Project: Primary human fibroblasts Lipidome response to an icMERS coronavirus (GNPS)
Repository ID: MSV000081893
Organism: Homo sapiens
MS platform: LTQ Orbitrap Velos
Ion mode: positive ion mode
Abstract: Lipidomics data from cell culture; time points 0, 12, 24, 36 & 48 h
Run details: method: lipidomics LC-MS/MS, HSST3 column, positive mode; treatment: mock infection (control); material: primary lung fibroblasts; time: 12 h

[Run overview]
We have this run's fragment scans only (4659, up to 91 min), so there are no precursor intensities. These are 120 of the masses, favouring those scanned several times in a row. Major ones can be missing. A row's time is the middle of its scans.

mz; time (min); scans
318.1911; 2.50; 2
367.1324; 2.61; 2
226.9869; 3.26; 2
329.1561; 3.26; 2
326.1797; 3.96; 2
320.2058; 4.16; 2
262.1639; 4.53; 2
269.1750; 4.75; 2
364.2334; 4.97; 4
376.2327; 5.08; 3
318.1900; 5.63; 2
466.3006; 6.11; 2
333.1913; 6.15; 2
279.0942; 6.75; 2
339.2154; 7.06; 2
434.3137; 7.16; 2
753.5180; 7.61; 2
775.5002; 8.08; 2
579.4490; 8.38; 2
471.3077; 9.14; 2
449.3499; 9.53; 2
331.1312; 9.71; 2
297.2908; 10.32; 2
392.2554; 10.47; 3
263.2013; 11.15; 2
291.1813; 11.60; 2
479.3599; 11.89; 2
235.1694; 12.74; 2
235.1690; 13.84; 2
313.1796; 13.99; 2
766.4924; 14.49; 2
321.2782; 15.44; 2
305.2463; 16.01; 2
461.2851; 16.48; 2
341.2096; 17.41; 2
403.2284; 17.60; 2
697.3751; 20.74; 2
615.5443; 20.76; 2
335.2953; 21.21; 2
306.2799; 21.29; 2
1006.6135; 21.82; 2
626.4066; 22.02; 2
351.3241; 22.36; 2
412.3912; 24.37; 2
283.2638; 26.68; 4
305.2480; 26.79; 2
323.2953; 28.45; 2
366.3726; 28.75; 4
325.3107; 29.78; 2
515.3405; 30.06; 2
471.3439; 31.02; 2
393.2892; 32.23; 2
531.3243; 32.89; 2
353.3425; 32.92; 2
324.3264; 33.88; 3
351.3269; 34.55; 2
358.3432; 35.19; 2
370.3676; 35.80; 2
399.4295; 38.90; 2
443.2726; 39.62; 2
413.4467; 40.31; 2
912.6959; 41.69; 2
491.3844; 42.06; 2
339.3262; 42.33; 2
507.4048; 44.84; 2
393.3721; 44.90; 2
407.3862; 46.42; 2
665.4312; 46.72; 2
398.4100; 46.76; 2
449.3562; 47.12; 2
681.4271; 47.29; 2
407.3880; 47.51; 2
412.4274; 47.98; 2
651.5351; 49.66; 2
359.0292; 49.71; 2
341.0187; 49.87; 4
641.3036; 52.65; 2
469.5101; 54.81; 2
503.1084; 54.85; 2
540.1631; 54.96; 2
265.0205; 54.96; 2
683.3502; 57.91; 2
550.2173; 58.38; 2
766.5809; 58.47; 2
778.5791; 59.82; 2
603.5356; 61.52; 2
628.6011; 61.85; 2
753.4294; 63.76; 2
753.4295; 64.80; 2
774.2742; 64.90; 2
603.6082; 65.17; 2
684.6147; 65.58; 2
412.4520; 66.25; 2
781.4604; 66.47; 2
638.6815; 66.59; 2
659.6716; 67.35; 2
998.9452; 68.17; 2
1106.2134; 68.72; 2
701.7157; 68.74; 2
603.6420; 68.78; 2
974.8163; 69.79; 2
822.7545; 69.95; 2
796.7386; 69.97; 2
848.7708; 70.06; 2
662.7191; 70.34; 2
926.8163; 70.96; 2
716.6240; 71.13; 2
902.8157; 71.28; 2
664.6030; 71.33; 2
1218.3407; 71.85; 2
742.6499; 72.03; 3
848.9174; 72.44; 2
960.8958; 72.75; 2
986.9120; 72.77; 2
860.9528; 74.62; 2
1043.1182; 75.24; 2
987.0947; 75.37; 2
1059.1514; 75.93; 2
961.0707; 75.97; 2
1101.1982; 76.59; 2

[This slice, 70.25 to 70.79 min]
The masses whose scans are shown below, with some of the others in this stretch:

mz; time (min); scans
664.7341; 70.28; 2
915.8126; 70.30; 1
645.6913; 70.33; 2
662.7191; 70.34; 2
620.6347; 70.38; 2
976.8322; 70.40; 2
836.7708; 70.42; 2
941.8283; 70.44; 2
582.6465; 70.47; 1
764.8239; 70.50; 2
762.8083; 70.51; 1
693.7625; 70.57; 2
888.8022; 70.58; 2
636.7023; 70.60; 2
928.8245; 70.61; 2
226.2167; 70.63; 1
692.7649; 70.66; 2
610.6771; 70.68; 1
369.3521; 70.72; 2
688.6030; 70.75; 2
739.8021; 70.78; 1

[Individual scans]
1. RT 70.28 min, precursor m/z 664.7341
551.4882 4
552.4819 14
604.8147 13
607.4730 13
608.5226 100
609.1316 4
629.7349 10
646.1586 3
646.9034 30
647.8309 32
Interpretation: Reads as inorganic or metal-containing ion. Confidence 0.80.

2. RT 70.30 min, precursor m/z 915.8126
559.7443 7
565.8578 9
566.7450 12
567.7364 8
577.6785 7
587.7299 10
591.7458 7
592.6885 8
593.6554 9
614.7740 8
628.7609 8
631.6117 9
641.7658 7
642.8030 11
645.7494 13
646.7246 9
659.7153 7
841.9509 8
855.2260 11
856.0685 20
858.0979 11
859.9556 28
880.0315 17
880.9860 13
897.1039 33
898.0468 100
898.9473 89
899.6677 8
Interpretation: Best ion formula, uncertain: C57H107N2O6+. Another ion of the same compound would help confirm this. Some main peaks are unassigned, so the spectrum may be mixed.

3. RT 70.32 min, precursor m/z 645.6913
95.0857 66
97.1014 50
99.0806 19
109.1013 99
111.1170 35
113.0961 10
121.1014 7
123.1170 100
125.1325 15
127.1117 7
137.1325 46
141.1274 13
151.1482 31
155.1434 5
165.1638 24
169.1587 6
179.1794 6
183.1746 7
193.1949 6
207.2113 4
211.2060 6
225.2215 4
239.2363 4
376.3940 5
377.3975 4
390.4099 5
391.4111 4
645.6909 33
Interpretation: Best ion formula, uncertain: C45H89O+. Confidence 0.56.
Assigned peaks:
  95.0857 C7H11+
  97.1014 C7H13+
  99.0806 C6H11O+
  109.1013 C8H13+
  111.1170 C8H15+
  113.0961 C7H13O+
  121.1014 C9H13+
  123.1170 C9H15+
  125.1325 C9H17+
  127.1117 C8H15O+
  137.1325 C10H17+
  141.1274 C9H17O+
  151.1482 C11H19+
  155.1434 C10H19O+
  165.1638 C12H21+
  169.1587 C11H21O+
  179.1794 C13H23+
  183.1746 C12H23O+
  193.1949 C14H25+
  207.2113 C15H27+
  211.2060 C14H27O+
  225.2215 C15H29O+
  645.6909 precursor

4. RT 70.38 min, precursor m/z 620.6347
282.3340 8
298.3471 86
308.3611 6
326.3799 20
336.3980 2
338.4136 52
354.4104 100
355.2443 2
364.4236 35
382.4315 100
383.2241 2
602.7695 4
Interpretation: The ion is C41H82NO2+. A better scan would help confirm this. Confidence 0.95.
Assigned peaks:
  298.3471 C20H44N+
  326.3799 C22H48N+
  354.4104 C24H52N+

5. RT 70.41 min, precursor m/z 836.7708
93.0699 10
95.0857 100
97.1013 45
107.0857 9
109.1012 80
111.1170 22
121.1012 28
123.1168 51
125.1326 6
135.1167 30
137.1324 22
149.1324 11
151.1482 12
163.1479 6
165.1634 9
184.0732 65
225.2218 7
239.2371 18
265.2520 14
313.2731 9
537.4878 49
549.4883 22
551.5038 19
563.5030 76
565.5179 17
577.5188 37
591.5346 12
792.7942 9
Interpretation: Lipid: TG 49:1 (C52H98O6, [M+NH4]+). Sum composition; the individual chains are not resolved.
Assigned peaks:
  93.0699 C7H9+
  95.0857 C7H11+
  97.1013 C7H13+
  107.0857 C8H11+
  109.1012 C8H13+
  111.1170 C8H15+
  121.1012 C9H13+
  123.1168 C9H15+
  125.1326 C9H17+
  135.1167 C10H15+
  137.1324 C10H17+
  149.1324 C11H17+
  151.1482 C11H19+
  163.1479 C12H19+
  165.1634 C12H21+
  225.2218 C15H29O+
  239.2371 C16H31O+
  265.2520 C18H33O+
  313.2731 C19H37O3+
  537.4878 C34H65O4+
  549.4883 C35H65O4+
  551.5038 C35H67O4+
  563.5030 C36H67O4+
  565.5179 C36H69O4+
  577.5188 C37H69O4+
  591.5346 C38H71O4+

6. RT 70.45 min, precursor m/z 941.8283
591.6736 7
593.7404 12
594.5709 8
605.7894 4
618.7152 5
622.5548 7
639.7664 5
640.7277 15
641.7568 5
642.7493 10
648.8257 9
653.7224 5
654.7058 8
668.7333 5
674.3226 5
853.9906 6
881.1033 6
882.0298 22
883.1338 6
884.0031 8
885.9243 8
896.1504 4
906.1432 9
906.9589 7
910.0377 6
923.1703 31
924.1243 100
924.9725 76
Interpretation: Best ion formula, uncertain: C59H109N2O6+. Another ion of the same compound would help confirm this.

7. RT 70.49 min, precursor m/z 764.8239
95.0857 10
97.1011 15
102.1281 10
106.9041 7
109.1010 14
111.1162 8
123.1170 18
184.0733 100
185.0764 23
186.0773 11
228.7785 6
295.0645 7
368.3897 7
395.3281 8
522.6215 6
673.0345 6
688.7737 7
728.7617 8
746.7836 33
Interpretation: Small ions: 123.1170 C9H15+, 111.1162 C8H15+, 109.1010 C8H13+, 102.1281 C6H16N+, 97.1011 C7H13+, 95.0857 C7H11+. No formula scored well. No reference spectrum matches.

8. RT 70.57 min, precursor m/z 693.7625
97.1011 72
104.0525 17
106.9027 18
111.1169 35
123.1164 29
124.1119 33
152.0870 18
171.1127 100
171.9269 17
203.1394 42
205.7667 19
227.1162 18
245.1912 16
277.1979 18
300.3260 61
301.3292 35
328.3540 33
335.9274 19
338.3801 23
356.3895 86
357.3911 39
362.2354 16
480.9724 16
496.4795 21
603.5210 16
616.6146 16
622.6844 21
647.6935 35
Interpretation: Small ions: 124.1119 C8H14N+, 123.1164 C9H15+, 111.1169 C8H15+, 97.1011 C7H13+. No formula scored well. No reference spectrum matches.

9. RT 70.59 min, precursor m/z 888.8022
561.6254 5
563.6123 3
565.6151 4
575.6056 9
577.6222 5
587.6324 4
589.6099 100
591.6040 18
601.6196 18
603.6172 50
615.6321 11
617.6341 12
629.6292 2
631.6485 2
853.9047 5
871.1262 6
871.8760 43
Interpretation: The ion is C56H106NO6+. A better scan would help confirm this.

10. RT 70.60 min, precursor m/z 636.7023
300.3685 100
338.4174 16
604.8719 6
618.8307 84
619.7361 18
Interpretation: Best ion formula, uncertain: C43H90NO+.

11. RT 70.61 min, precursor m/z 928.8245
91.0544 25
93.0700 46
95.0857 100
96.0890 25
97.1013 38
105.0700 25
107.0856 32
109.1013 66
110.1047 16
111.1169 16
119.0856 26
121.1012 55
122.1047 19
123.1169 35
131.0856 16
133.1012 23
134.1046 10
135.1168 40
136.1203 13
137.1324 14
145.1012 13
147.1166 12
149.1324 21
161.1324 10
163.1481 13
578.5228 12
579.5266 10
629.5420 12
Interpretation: Small ions: 163.1481 C12H19+, 161.1324 C12H17+, 149.1324 C11H17+, 147.1166 C11H15+, 145.1012 C11H13+, 137.1324 C10H17+, 135.1168 C10H15+, 133.1012 C10H13+, 131.0856 C10H11+, 123.1169 C9H15+, 121.1012 C9H13+, 119.0856 C9H11+, 111.1169 C8H15+, 109.1013 C8H13+, 107.0856 C8H11+, 105.0700 C8H9+, 97.1013 C7H13+, 95.0857 C7H11+, 93.0700 C7H9+, 91.0544 C7H7+. No formula scored well. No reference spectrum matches.

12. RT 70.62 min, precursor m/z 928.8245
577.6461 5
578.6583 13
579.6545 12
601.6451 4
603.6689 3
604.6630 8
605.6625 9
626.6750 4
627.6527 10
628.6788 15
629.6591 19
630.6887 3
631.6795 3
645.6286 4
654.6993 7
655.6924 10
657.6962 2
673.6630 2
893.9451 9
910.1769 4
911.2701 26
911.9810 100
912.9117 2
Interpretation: Best ion formula, uncertain: C59H108NO6+. What was isolated is the M+2 isotope of that ion.

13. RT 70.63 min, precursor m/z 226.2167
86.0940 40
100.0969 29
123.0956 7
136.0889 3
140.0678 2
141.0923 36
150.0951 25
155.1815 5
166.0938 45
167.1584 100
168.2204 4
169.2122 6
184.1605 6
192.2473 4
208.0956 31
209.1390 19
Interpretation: Best ion formula, uncertain: C14H28NO+. A better scan would help confirm this. Some main peaks are unassigned, so the spectrum may be mixed.

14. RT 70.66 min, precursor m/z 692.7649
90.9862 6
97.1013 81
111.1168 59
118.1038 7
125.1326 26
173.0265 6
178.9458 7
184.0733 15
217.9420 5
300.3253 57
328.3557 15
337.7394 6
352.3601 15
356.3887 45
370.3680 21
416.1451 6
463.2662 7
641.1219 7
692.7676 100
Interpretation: Reads as inorganic or metal-containing ion. A better scan would help confirm this. Confidence 0.74.

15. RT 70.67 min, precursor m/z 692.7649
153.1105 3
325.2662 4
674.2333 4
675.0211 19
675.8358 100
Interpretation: Reads as inorganic or metal-containing ion. A better scan would help confirm this. Confidence 0.72.

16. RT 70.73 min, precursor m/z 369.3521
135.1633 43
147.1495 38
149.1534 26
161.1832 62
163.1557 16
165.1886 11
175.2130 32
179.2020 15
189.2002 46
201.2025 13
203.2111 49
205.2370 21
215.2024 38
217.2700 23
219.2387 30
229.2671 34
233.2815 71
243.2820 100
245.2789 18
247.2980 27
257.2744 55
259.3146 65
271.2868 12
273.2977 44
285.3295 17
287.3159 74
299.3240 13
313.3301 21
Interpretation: The ion is C27H45+. A better scan would help confirm this. Some main peaks are unassigned, so the spectrum may be mixed.

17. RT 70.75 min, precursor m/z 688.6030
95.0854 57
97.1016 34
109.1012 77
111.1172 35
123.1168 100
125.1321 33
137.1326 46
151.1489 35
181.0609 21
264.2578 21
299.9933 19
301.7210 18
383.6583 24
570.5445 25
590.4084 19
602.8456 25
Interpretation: Best ion formula, uncertain: C47H78NO2+. Confidence 0.51.
Assigned peaks:
  95.0854 C7H11+
  97.1016 C7H13+
  109.1012 C8H13+
  111.1172 C8H15+
  123.1168 C9H15+
  125.1321 C9H17+
  137.1326 C10H17+
  151.1489 C11H19+

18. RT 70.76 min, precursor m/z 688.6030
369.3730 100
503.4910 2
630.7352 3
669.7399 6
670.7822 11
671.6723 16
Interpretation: Best ion formula, uncertain: C47H78NO2+. A better scan would help confirm this. Confidence 0.78.
Assigned peaks:
  369.3730 C24H49O2+

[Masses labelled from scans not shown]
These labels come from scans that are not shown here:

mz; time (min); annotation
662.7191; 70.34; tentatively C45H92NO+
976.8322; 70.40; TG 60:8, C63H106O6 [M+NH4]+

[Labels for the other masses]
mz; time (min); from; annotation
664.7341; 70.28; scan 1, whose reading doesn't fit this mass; unlabelled
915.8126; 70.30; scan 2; tentatively C57H107N2O6+ (the spectrum may be mixed)
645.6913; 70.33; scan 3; tentatively C45H89O+
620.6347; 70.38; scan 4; probably C41H82NO2+
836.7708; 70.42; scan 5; TG 49:1, C52H98O6 [M+NH4]+
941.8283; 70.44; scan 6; tentatively C59H109N2O6+
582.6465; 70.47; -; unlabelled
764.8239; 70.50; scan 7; unlabelled
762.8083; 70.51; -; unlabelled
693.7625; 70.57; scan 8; unlabelled
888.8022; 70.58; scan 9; probably C56H106NO6+
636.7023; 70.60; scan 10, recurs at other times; tentatively C43H90NO+ (perhaps background, or a peak's tail)
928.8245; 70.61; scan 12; perhaps an isotope peak of C59H108NO6+
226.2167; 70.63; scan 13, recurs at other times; tentatively C14H28NO+ (the spectrum may be mixed) (perhaps background, or a peak's tail)
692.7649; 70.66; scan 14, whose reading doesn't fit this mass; unlabelled
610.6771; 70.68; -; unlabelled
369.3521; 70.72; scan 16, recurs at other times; probably C27H45+ (the spectrum may be mixed) (perhaps background, or a peak's tail)
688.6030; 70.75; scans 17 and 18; tentatively C47H78NO2+
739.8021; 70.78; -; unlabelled